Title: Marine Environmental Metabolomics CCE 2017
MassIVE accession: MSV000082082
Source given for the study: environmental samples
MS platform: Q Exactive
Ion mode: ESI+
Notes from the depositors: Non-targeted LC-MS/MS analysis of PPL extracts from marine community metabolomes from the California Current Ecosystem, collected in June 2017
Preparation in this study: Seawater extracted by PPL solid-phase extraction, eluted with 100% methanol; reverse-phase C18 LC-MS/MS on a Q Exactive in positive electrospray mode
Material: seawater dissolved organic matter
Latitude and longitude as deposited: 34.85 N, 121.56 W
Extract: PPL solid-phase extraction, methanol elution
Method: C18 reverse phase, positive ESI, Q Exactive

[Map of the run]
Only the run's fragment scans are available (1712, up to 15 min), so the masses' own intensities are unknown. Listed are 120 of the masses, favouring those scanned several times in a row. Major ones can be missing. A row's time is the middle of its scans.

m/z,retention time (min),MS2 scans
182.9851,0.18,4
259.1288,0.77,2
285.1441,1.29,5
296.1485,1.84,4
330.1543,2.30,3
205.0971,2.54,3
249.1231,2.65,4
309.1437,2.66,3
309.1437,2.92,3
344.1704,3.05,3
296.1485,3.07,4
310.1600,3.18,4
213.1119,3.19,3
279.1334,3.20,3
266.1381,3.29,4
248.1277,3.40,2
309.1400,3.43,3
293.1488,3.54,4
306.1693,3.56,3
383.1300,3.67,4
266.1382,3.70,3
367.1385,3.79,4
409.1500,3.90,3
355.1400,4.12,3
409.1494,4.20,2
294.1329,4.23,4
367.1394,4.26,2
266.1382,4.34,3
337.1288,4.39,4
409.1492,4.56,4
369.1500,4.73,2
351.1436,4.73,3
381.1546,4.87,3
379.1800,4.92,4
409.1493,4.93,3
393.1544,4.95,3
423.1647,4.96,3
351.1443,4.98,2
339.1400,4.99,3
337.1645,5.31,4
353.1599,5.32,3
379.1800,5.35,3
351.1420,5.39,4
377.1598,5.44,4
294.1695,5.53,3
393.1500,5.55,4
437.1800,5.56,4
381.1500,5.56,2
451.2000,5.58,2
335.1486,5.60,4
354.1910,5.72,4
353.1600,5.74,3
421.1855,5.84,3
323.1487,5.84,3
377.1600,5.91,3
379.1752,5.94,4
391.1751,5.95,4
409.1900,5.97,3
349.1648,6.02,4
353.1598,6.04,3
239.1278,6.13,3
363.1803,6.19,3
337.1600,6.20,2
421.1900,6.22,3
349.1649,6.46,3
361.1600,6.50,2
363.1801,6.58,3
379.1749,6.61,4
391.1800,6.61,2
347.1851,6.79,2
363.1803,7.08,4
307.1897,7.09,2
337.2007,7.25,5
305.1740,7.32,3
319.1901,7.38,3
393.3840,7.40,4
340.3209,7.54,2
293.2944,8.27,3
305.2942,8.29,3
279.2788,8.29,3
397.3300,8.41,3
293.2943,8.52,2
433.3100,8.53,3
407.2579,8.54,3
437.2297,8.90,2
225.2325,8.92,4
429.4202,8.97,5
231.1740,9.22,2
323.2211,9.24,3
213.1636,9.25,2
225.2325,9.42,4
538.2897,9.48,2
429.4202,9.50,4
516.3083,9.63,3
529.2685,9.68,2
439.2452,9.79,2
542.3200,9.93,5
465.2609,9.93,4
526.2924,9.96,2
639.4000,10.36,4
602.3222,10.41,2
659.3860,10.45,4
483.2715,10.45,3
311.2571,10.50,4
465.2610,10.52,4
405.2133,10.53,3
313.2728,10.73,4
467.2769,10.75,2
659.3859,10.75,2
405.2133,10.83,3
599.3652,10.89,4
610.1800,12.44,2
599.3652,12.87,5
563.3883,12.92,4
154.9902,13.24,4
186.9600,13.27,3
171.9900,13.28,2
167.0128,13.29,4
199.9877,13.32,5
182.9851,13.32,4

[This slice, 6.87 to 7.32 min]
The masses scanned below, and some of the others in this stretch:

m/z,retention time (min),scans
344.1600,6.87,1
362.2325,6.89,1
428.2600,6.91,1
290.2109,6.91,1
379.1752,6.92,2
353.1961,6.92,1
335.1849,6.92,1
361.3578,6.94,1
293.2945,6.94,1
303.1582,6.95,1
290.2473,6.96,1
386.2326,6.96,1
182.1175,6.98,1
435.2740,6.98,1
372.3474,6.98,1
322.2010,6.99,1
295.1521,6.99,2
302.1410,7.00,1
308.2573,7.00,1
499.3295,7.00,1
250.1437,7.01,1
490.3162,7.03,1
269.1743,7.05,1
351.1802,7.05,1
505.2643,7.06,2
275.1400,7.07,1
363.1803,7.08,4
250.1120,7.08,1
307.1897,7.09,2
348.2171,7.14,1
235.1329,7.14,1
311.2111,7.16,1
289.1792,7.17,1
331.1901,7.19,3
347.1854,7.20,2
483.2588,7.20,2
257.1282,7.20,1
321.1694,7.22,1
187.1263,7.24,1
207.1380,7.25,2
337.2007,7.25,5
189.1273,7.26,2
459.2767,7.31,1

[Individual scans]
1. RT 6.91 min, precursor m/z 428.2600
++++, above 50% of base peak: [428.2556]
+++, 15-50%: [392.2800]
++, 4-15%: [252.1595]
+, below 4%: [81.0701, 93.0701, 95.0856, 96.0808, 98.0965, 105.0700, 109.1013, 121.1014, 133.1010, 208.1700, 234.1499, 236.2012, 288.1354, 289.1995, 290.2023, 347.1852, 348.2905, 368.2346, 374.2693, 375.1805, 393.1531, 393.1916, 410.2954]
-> Fragments with one fitting formula: 121.1014 C9H13+, 109.1013 C8H13+, 105.0700 C8H9+, 98.0965 C6H12N+, 96.0808 C6H10N+. Formula: undetermined. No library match.

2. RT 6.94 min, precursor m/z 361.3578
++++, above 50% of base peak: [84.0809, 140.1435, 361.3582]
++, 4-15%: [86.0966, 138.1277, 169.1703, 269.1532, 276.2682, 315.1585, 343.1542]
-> Likely formula C24H44N2 ([M+H]+, ion C24H45N2+). (p = 0.78).
Assigned peaks: 84.0809 C5H10N+; 86.0966 C5H12N+; 138.1277 C9H16N+; 140.1435 C9H18N+; 169.1703 C10H21N2+ (C14H24 lost); 276.2682 C19H34N+ (C5H11N lost); 361.3582 C24H45N2+ (precursor)

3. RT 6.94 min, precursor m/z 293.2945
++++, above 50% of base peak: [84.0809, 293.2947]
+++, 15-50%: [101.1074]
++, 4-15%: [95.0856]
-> Formula candidates: C19H37N2+, score 0.75. The first would be C19H36N2 as [M+H]+. Assuming C19H37N2+: assigned product ions: 101.1074 C5H13N2+, 95.0856 C7H11+, 84.0809 C5H10N+. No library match.

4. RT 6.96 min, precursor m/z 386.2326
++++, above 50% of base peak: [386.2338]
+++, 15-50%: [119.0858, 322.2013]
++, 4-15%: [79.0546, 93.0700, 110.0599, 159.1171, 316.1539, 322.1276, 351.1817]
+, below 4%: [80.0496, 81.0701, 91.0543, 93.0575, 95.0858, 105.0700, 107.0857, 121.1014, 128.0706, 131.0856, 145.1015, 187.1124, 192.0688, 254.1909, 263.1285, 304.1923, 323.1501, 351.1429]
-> Formula candidates: C23H32NO4+, score 0.81. Assuming C23H32NO4+: assigned ions: 322.2013 C18H28NO4+, 316.1539 C18H22NO4+, 263.1285 C15H19O4+, 254.1909 C18H24N+, 187.1124 C13H15O+, 159.1171 C12H15+, 131.0856 C10H11+, 128.0706 C6H10NO2+, 121.1014 C9H13+, 119.0858 C9H11+, 110.0599 C6H8NO+, 107.0857 C8H11+, 105.0700 C8H9+, 95.0858 C7H11+, 93.0700 C7H9+, 91.0543 C7H7+, 81.0701 C6H9+, 80.0496 C5H6N+, 79.0546 C6H7+. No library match.

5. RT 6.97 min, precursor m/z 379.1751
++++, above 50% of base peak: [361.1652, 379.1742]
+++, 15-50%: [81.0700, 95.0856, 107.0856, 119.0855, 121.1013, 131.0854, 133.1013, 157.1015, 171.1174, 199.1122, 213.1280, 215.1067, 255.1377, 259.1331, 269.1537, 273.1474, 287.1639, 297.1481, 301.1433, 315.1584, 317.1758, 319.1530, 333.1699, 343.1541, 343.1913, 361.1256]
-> Likely formula C20H26O7 ([M+H]+, ion C20H27O7+). (p = 0.89).
Assigned peaks: 81.0700 C6H9+; 95.0856 C7H11+; 107.0856 C8H11+; 119.0855 C9H11+; 121.1013 C9H13+; 131.0854 C10H11+; 157.1015 C12H13+; 171.1174 C13H15+; 199.1122 C14H15O+ (C6H12O6 lost); 213.1280 C15H17O+ (C5H10O6 lost); 215.1067 C14H15O2+ (C6H12O5 lost); 255.1377 C17H19O2+ (C3H8O5 lost); 259.1331 C16H19O3+ (C4H8O4 lost); 269.1537 C18H21O2+ (C2H6O5 lost); 287.1639 C18H23O3+ (C2H4O4 lost); 297.1481 C19H21O3+; 301.1433 C18H21O4+ (C2H6O3 lost); 315.1584 C19H23O4+ (CH2O2 + H2O lost); 317.1758 C19H25O4+ (CH2O3 lost); 319.1530 C18H23O5+ (C2H4O2 lost); 333.1699 C19H25O5+ (CH2O2 lost); 343.1541 C20H23O5+ (2 H2O lost); 361.1652 C20H25O6+ (H2O lost); 379.1742 C20H27O7+ (precursor)

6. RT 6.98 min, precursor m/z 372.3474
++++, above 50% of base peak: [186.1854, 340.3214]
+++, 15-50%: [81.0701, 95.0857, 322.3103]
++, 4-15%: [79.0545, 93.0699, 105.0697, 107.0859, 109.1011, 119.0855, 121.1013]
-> Tentatively the lipid Cer 22:0;O2 (C22H45NO3, [M+H]+). (p = 0.54).
Assigned peaks: 79.0545 C6H7+; 81.0701 C6H9+; 93.0699 C7H9+; 95.0857 C7H11+; 105.0697 C8H9+; 107.0859 C8H11+; 109.1011 C8H13+; 119.0855 C9H11+; 121.1013 C9H13+; 186.1854 C11H24NO+ (C11H22O2 lost); 322.3103 C21H40NO+; 340.3214 C21H42NO2+ (CH4O lost)

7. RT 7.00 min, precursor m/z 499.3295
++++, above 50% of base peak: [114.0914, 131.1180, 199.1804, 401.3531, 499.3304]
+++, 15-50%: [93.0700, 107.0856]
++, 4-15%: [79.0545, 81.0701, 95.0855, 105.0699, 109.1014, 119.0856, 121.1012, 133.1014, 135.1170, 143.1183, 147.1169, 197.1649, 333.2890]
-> Neutral losses: H3PO4 to 401.3531. Fragments with one fitting formula: 147.1169 C11H15+, 143.1183 C7H15N2O+, 131.1180 C6H15N2O+, 121.1012 C9H13+, 119.0856 C9H11+, 114.0914 C6H12NO+, 109.1014 C8H13+, 107.0856 C8H11+, 105.0699 C8H9+, 95.0855 C7H11+, 93.0700 C7H9+, 81.0701 C6H9+, 79.0545 C6H7+. Formula candidates: C26H48N2O5P+, score 0.27. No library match.

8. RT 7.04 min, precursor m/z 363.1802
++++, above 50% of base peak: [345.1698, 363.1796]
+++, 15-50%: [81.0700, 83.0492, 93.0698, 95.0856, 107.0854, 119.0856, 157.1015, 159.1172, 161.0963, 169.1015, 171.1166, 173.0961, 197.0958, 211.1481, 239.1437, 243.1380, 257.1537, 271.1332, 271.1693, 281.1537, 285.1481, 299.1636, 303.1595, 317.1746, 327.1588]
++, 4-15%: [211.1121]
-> Likely formula C20H26O6 ([M+H]+, ion C20H27O6+). (p = 0.93).
Assigned peaks: 81.0700 C6H9+; 83.0492 C5H7O+; 93.0698 C7H9+; 95.0856 C7H11+; 107.0854 C8H11+; 119.0856 C9H11+; 157.1015 C12H13+; 159.1172 C12H15+; 161.0963 C11H13O+; 169.1015 C13H13+ (C7H14O6 lost); 171.1166 C13H15+ (C7H12O6 lost); 173.0961 C12H13O+ (C8H14O5 lost); 197.0958 C14H13O+ (C6H14O5 lost); 211.1121 C15H15O+ (C5H12O5 lost); 211.1481 C16H19+ (C4H8O6 lost); 239.1437 C17H19O+ (C3H8O5 lost); 243.1380 C16H19O2+ (C4H8O4 lost); 257.1537 C17H21O2+ (C3H6O4 lost); 271.1332 C17H19O3+ (C3H8O3 lost); 271.1693 C18H23O2+ (C2H4O4 lost); 281.1537 C19H21O2+; 285.1481 C18H21O3+ (C2H6O3 lost); 299.1636 C19H23O3+ (CH2O2 + H2O lost); 303.1595 C18H23O4+ (C2H4O2 lost); 317.1746 C19H25O4+ (CH2O2 lost); 327.1588 C20H23O4+ (2 H2O lost); 345.1698 C20H25O5+ (H2O lost); 363.1796 C20H27O6+ (precursor)

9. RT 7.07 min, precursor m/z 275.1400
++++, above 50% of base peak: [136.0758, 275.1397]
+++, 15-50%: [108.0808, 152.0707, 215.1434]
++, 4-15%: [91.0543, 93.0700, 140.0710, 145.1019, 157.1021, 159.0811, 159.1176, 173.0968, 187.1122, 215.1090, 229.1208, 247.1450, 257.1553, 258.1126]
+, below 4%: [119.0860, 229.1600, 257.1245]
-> Likely formula C15H18N2O3 ([M+H]+, ion C15H19N2O3+). (p = 0.87).
Assigned peaks: 91.0543 C7H7+ (C8H12N2O3 lost); 93.0700 C7H9+ (C8H10N2O3 lost); 108.0808 C7H10N+ (C8H9NO3 lost); 119.0860 C9H11+ (C6H8N2O3 lost); 136.0758 C8H10NO+ (C7H9NO2 lost); 140.0710 C7H10NO2+ (C8H9NO lost); 152.0707 C8H10NO2+ (C7H9NO lost); 157.1021 C12H13+ (C3H6N2O3 lost); 159.0811 C11H11O+ (C4H8N2O2 lost); 159.1176 C12H15+ (C3H4N2O3 lost); 173.0968 C12H13O+ (C3H6N2O2 lost); 187.1122 C13H15O+ (C2H4N2O2 lost); 247.1450 C14H19N2O2+ (CO lost); 258.1126 C15H16NO3+ (NH3 lost); 275.1397 C15H19N2O3+ (precursor)

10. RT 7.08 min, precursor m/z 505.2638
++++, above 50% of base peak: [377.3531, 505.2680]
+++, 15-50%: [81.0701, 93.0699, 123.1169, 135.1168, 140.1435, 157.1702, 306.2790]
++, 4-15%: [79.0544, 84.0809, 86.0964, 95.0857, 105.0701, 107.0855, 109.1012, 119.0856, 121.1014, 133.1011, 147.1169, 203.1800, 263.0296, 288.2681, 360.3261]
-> Fragments with one fitting formula: 157.1702 C9H21N2+, 147.1169 C11H15+, 140.1435 C9H18N+, 135.1168 C10H15+, 123.1169 C9H15+, 121.1014 C9H13+, 119.0856 C9H11+, 109.1012 C8H13+, 107.0855 C8H11+, 105.0701 C8H9+, 95.0857 C7H11+, 93.0699 C7H9+, 84.0809 C5H10N+, 81.0701 C6H9+, 79.0544 C6H7+. Formula: undetermined. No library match.

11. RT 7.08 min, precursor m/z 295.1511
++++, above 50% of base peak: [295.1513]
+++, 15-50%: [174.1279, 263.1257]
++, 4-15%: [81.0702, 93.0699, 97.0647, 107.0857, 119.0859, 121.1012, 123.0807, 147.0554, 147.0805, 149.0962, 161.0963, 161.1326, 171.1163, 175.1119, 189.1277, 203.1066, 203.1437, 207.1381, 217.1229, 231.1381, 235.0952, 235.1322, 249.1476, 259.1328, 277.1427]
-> Tentative composition C11H23N2O7+. The call may need more than this one scan.

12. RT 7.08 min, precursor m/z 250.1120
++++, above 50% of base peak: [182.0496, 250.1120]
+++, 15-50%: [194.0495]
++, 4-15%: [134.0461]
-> Tentatively N-(3-methylbut-2-enyl)-2-methylsulfanyl-7H-purin-6-amine, CSc1nc(NCC=C(C)C)c2[nH]cnc2n1 (C11H15N5S, [M+H]+). (p = 0.61).
Possible structures for C11H15N5S [M+H]+ (probability): N-(3-methylbut-2-enyl)-2-methylsulfanyl-7H-purin-6-amine, CSc1nc(NCC=C(C)C)c2[nH]cnc2n1: 61%; none of these: 39%
Assigned peaks: 134.0461 C5H4N5+ (C6H12S lost); 182.0496 C6H8N5S+ (C5H8 lost); 194.0495 C7H8N5S+ (C4H8 lost); 250.1120 C11H16N5S+ (precursor)

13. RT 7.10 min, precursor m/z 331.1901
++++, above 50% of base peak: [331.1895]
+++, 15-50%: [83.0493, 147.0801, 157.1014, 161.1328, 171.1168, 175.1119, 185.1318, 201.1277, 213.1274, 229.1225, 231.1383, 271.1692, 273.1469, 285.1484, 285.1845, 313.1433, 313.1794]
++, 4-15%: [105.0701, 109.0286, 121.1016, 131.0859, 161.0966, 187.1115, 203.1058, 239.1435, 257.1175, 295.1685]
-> The ion is C20H27O4+. (p = 0.99).
Assigned peaks: 83.0493 C5H7O+; 105.0701 C8H9+; 109.0286 C6H5O2+; 121.1016 C9H13+; 131.0859 C10H11+; 147.0801 C10H11O+ (C10H16O3 lost); 157.1014 C12H13+ (C8H14O4 lost); 161.0966 C11H13O+ (C9H14O3 lost); 161.1328 C12H17+ (C8H10O4 lost); 171.1168 C13H15+ (C7H12O4 lost); 175.1119 C12H15O+ (C8H12O3 lost); 185.1318 C14H17+ (C6H10O4 lost); 187.1115 C13H15O+ (C7H12O3 lost); 201.1277 C14H17O+ (C6H10O3 lost); 203.1058 C13H15O2+ (C7H12O2 lost); 213.1274 C15H17O+ (C5H10O3 lost); 229.1225 C15H17O2+ (C5H10O2 lost); 231.1383 C15H19O2+ (C5H8O2 lost); 239.1435 C17H19O+ (C3H8O3 lost); 257.1175 C16H17O3+ (C4H10O lost); 271.1692 C18H23O2+ (C2H4O2 lost); 285.1484 C18H21O3+ (C2H6O lost); 285.1845 C19H25O2+ (CH2O2 lost); 295.1685 C20H23O2+ (2 H2O lost); 313.1794 C20H25O3+ (H2O lost); 331.1895 C20H27O4+ (precursor)

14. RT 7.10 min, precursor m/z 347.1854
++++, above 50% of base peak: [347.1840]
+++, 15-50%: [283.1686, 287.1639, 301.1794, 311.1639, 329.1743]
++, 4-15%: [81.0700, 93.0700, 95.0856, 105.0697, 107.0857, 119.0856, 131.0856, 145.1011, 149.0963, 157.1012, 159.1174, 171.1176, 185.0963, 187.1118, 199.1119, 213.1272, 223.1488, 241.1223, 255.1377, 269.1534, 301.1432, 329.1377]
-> The ion is C20H27O5+. (p = 1.00).
Assigned peaks: 81.0700 C6H9+; 93.0700 C7H9+; 95.0856 C7H11+; 105.0697 C8H9+; 107.0857 C8H11+; 119.0856 C9H11+; 131.0856 C10H11+; 149.0963 C10H13O+ (C10H14O4 lost); 157.1012 C12H13+ (C8H14O5 lost); 159.1174 C12H15+ (C8H12O5 lost); 171.1176 C13H15+ (C7H12O5 lost); 185.0963 C13H13O+ (C7H14O4 lost); 187.1118 C13H15O+ (C7H12O4 lost); 199.1119 C14H15O+ (C6H12O4 lost); 213.1272 C15H17O+ (C5H10O4 lost); 223.1488 C17H19+ (C3H8O5 lost); 241.1223 C16H17O2+ (C4H10O3 lost); 255.1377 C17H19O2+ (C3H8O3 lost); 269.1534 C18H21O2+ (C2H6O3 lost); 283.1686 C19H23O2+ (CH2O2 + H2O lost); 287.1639 C18H23O3+ (C2H4O2 lost); 301.1432 C18H21O4+ (C2H6O lost); 301.1794 C19H25O3+ (CH2O2 lost); 311.1639 C20H23O3+ (2 H2O lost); 329.1743 C20H25O4+ (H2O lost); 347.1840 C20H27O5+ (precursor)

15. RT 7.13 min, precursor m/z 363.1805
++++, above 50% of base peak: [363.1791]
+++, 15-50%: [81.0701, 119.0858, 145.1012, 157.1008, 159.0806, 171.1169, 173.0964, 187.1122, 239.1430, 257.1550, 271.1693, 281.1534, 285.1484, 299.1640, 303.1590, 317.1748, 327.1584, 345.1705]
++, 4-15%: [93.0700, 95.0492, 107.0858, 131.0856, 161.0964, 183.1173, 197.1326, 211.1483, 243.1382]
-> Likely formula C20H26O6 ([M+H]+, ion C20H27O6+). (p = 0.93).
Assigned peaks: 81.0701 C6H9+; 93.0700 C7H9+; 95.0492 C6H7O+; 107.0858 C8H11+; 119.0858 C9H11+; 131.0856 C10H11+; 157.1008 C12H13+; 159.0806 C11H11O+; 161.0964 C11H13O+; 171.1169 C13H15+ (C7H12O6 lost); 173.0964 C12H13O+ (C8H14O5 lost); 183.1173 C14H15+ (C6H12O6 lost); 187.1122 C13H15O+ (C7H12O5 lost); 197.1326 C15H17+ (C5H10O6 lost); 211.1483 C16H19+ (C4H8O6 lost); 239.1430 C17H19O+ (C3H8O5 lost); 243.1382 C16H19O2+ (C4H8O4 lost); 271.1693 C18H23O2+ (C2H4O4 lost); 281.1534 C19H21O2+; 285.1484 C18H21O3+ (C2H6O3 lost); 299.1640 C19H23O3+ (CH2O2 + H2O lost); 303.1590 C18H23O4+ (C2H4O2 lost); 317.1748 C19H25O4+ (CH2O2 lost); 327.1584 C20H23O4+ (2 H2O lost); 345.1705 C20H25O5+ (H2O lost); 363.1791 C20H27O6+ (precursor)

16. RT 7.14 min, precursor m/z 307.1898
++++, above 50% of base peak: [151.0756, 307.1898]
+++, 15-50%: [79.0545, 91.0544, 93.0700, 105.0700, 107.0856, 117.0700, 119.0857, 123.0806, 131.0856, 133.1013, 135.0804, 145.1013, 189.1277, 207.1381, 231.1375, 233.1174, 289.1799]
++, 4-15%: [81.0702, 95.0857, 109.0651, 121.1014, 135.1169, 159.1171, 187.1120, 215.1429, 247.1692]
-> The ion is C18H27O4+. (p = 1.00).
Assigned peaks: 79.0545 C6H7+; 81.0702 C6H9+; 91.0544 C7H7+; 93.0700 C7H9+; 95.0857 C7H11+; 105.0700 C8H9+; 107.0856 C8H11+; 109.0651 C7H9O+ (C11H18O3 lost); 117.0700 C9H9+ (C9H18O4 lost); 119.0857 C9H11+ (C9H16O4 lost); 121.1014 C9H13+ (C9H14O4 lost); 123.0806 C8H11O+ (C10H16O3 lost); 131.0856 C10H11+ (C8H16O4 lost); 135.0804 C9H11O+ (C9H16O3 lost); 135.1169 C10H15+ (C8H12O4 lost); 151.0756 C9H11O2+ (C9H16O2 lost); 159.1171 C12H15+ (C6H12O4 lost); 187.1120 C13H15O+ (C5H12O3 lost); 189.1277 C13H17O+ (C5H10O3 lost); 207.1381 C13H19O2+ (C5H8O2 lost); 215.1429 C15H19O+ (C3H8O3 lost); 231.1375 C15H19O2+ (C3H8O2 lost); 233.1174 C14H17O3+ (C4H10O lost); 247.1692 C16H23O2+ (C2H4O2 lost); 289.1799 C18H25O3+ (H2O lost); 307.1898 C18H27O4+ (precursor)

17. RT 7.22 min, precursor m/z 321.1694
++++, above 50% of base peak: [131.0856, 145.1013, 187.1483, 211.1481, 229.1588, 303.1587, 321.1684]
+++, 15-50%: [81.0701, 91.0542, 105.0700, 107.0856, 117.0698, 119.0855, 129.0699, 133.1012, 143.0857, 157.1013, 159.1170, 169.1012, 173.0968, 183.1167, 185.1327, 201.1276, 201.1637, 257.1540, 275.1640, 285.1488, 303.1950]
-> The ion is C18H25O5+. (p = 0.99).
Assigned peaks: 81.0701 C6H9+; 91.0542 C7H7+; 105.0700 C8H9+; 107.0856 C8H11+; 117.0698 C9H9+; 119.0855 C9H11+; 129.0699 C10H9+ (C8H16O5 lost); 131.0856 C10H11+ (C8H14O5 lost); 143.0857 C11H11+ (C7H14O5 lost); 157.1013 C12H13+ (C6H12O5 lost); 159.1170 C12H15+ (C6H10O5 lost); 169.1012 C13H13+ (C5H12O5 lost); 173.0968 C12H13O+ (C6H12O4 lost); 183.1167 C14H15+ (C4H10O5 lost); 185.1327 C14H17+ (C4H8O5 lost); 187.1483 C14H19+ (C4H6O5 lost); 201.1276 C14H17O+ (C4H8O4 lost); 201.1637 C15H21+ (C3H4O5 lost); 211.1481 C16H19+ (C2H6O5 lost); 229.1588 C16H21O+ (C2H4O4 lost); 257.1540 C17H21O2+ (CH2O2 + H2O lost); 275.1640 C17H23O3+ (CH2O2 lost); 285.1488 C18H21O3+ (2 H2O lost); 303.1587 C18H23O4+ (H2O lost); 321.1684 C18H25O5+ (precursor)

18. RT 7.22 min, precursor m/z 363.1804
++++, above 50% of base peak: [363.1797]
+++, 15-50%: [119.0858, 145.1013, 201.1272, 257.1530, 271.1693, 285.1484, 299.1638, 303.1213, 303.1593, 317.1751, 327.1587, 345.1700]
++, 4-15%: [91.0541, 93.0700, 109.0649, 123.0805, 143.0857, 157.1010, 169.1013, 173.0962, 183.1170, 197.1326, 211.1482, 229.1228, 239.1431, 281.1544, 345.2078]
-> Likely formula C20H26O6 ([M+H]+, ion C20H27O6+). (p = 0.91).
Assigned peaks: 91.0541 C7H7+; 93.0700 C7H9+; 109.0649 C7H9O+; 119.0858 C9H11+; 123.0805 C8H11O+; 143.0857 C11H11+; 157.1010 C12H13+; 169.1013 C13H13+ (C7H14O6 lost); 173.0962 C12H13O+ (C8H14O5 lost); 183.1170 C14H15+ (C6H12O6 lost); 197.1326 C15H17+ (C5H10O6 lost); 201.1272 C14H17O+ (C6H10O5 lost); 211.1482 C16H19+ (C4H8O6 lost); 229.1228 C15H17O2+ (C5H10O4 lost); 239.1431 C17H19O+ (C3H8O5 lost); 257.1530 C17H21O2+ (C3H6O4 lost); 271.1693 C18H23O2+ (C2H4O4 lost); 281.1544 C19H21O2+; 285.1484 C18H21O3+ (C2H6O3 lost); 299.1638 C19H23O3+ (CH2O2 + H2O lost); 303.1593 C18H23O4+ (C2H4O2 lost); 317.1751 C19H25O4+ (CH2O2 lost); 327.1587 C20H23O4+ (2 H2O lost); 345.1700 C20H25O5+ (H2O lost); 363.1797 C20H27O6+ (precursor)

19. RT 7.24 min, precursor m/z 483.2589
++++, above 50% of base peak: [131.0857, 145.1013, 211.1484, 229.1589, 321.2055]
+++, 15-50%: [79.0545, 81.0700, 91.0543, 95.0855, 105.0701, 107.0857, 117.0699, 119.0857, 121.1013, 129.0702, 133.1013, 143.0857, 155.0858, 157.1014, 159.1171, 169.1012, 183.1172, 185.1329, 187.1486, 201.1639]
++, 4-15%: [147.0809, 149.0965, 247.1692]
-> The ion is C25H39O9+. (p = 0.98).
Assigned peaks: 79.0545 C6H7+; 81.0700 C6H9+; 91.0543 C7H7+; 95.0855 C7H11+; 105.0701 C8H9+; 107.0857 C8H11+; 117.0699 C9H9+; 119.0857 C9H11+; 121.1013 C9H13+; 129.0702 C10H9+; 131.0857 C10H11+; 143.0857 C11H11+; 147.0809 C10H11O+; 149.0965 C10H13O+; 155.0858 C12H11+; 157.1014 C12H13+; 159.1171 C12H15+; 169.1012 C13H13+; 183.1172 C14H15+; 185.1329 C14H17+; 187.1486 C14H19+; 201.1639 C15H21+; 211.1484 C16H19+; 229.1589 C16H21O+; 247.1692 C16H23O2+; 321.2055 C19H29O4+ (C6H10O5 lost)

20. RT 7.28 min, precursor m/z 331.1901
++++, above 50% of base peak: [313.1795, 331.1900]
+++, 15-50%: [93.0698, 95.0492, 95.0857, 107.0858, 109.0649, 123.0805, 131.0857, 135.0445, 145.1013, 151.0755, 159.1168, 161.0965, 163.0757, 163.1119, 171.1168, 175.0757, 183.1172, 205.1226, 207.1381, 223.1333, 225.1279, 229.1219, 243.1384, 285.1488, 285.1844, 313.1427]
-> The ion is C20H27O4+. (p = 1.00).
Assigned peaks: 93.0698 C7H9+; 95.0492 C6H7O+; 95.0857 C7H11+; 107.0858 C8H11+; 109.0649 C7H9O+; 123.0805 C8H11O+; 131.0857 C10H11+; 135.0445 C8H7O2+ (C12H20O2 lost); 151.0755 C9H11O2+ (C11H16O2 lost); 159.1168 C12H15+ (C8H12O4 lost); 161.0965 C11H13O+ (C9H14O3 lost); 163.0757 C10H11O2+ (C10H16O2 lost); 163.1119 C11H15O+ (C9H12O3 lost); 171.1168 C13H15+ (C7H12O4 lost); 175.0757 C11H11O2+ (C9H16O2 lost); 183.1172 C14H15+ (C6H12O4 lost); 205.1226 C13H17O2+ (C7H10O2 lost); 207.1381 C13H19O2+ (C7H8O2 lost); 223.1333 C13H19O3+ (C7H8O lost); 225.1279 C16H17O+ (C4H10O3 lost); 229.1219 C15H17O2+ (C5H10O2 lost); 243.1384 C16H19O2+ (C4H8O2 lost); 285.1488 C18H21O3+ (C2H6O lost); 285.1844 C19H25O2+ (CH2O2 lost); 313.1795 C20H25O3+ (H2O lost); 331.1900 C20H27O4+ (precursor)

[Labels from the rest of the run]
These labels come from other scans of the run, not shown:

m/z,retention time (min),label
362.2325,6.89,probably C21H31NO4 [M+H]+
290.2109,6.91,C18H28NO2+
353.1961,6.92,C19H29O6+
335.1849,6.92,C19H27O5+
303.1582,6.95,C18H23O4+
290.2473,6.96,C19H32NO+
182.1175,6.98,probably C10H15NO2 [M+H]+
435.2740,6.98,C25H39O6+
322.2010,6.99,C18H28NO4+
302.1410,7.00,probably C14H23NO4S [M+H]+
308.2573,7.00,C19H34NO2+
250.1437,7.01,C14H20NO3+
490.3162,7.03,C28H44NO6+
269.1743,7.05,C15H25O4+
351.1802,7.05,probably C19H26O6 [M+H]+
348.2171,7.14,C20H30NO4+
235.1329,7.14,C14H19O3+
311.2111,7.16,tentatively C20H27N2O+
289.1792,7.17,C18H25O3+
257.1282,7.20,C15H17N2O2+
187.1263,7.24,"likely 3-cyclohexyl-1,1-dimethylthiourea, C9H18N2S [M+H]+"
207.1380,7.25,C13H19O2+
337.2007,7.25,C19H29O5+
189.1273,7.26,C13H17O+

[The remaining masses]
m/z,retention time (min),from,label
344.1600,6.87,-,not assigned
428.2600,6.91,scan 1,not assigned
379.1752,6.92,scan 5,probably C20H26O7 [M+H]+
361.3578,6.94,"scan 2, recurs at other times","probably C24H44N2 [M+H]+ (perhaps background, or a peak's tail)"
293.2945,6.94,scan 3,not assigned
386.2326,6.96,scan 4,not assigned
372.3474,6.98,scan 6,"tentatively Cer 22:0;O2, C22H45NO3 [M+H]+"
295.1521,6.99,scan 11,tentatively C11H23N2O7+
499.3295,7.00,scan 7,not assigned
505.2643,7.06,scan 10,not assigned
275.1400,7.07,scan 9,probably C15H18N2O3 [M+H]+
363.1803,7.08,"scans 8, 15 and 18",probably C20H26O6 [M+H]+
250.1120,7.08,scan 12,"tentatively N-(3-methylbut-2-enyl)-2-methylsulfanyl-7H-purin-6-amine, C11H15N5S [M+H]+"
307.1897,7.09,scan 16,C18H27O4+
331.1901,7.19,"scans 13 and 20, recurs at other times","C20H27O4+ (perhaps background, or a peak's tail)"
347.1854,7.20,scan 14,C20H27O5+
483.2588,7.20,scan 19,C25H39O9+
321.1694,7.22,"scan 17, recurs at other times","C18H25O5+ (perhaps background, or a peak's tail)"
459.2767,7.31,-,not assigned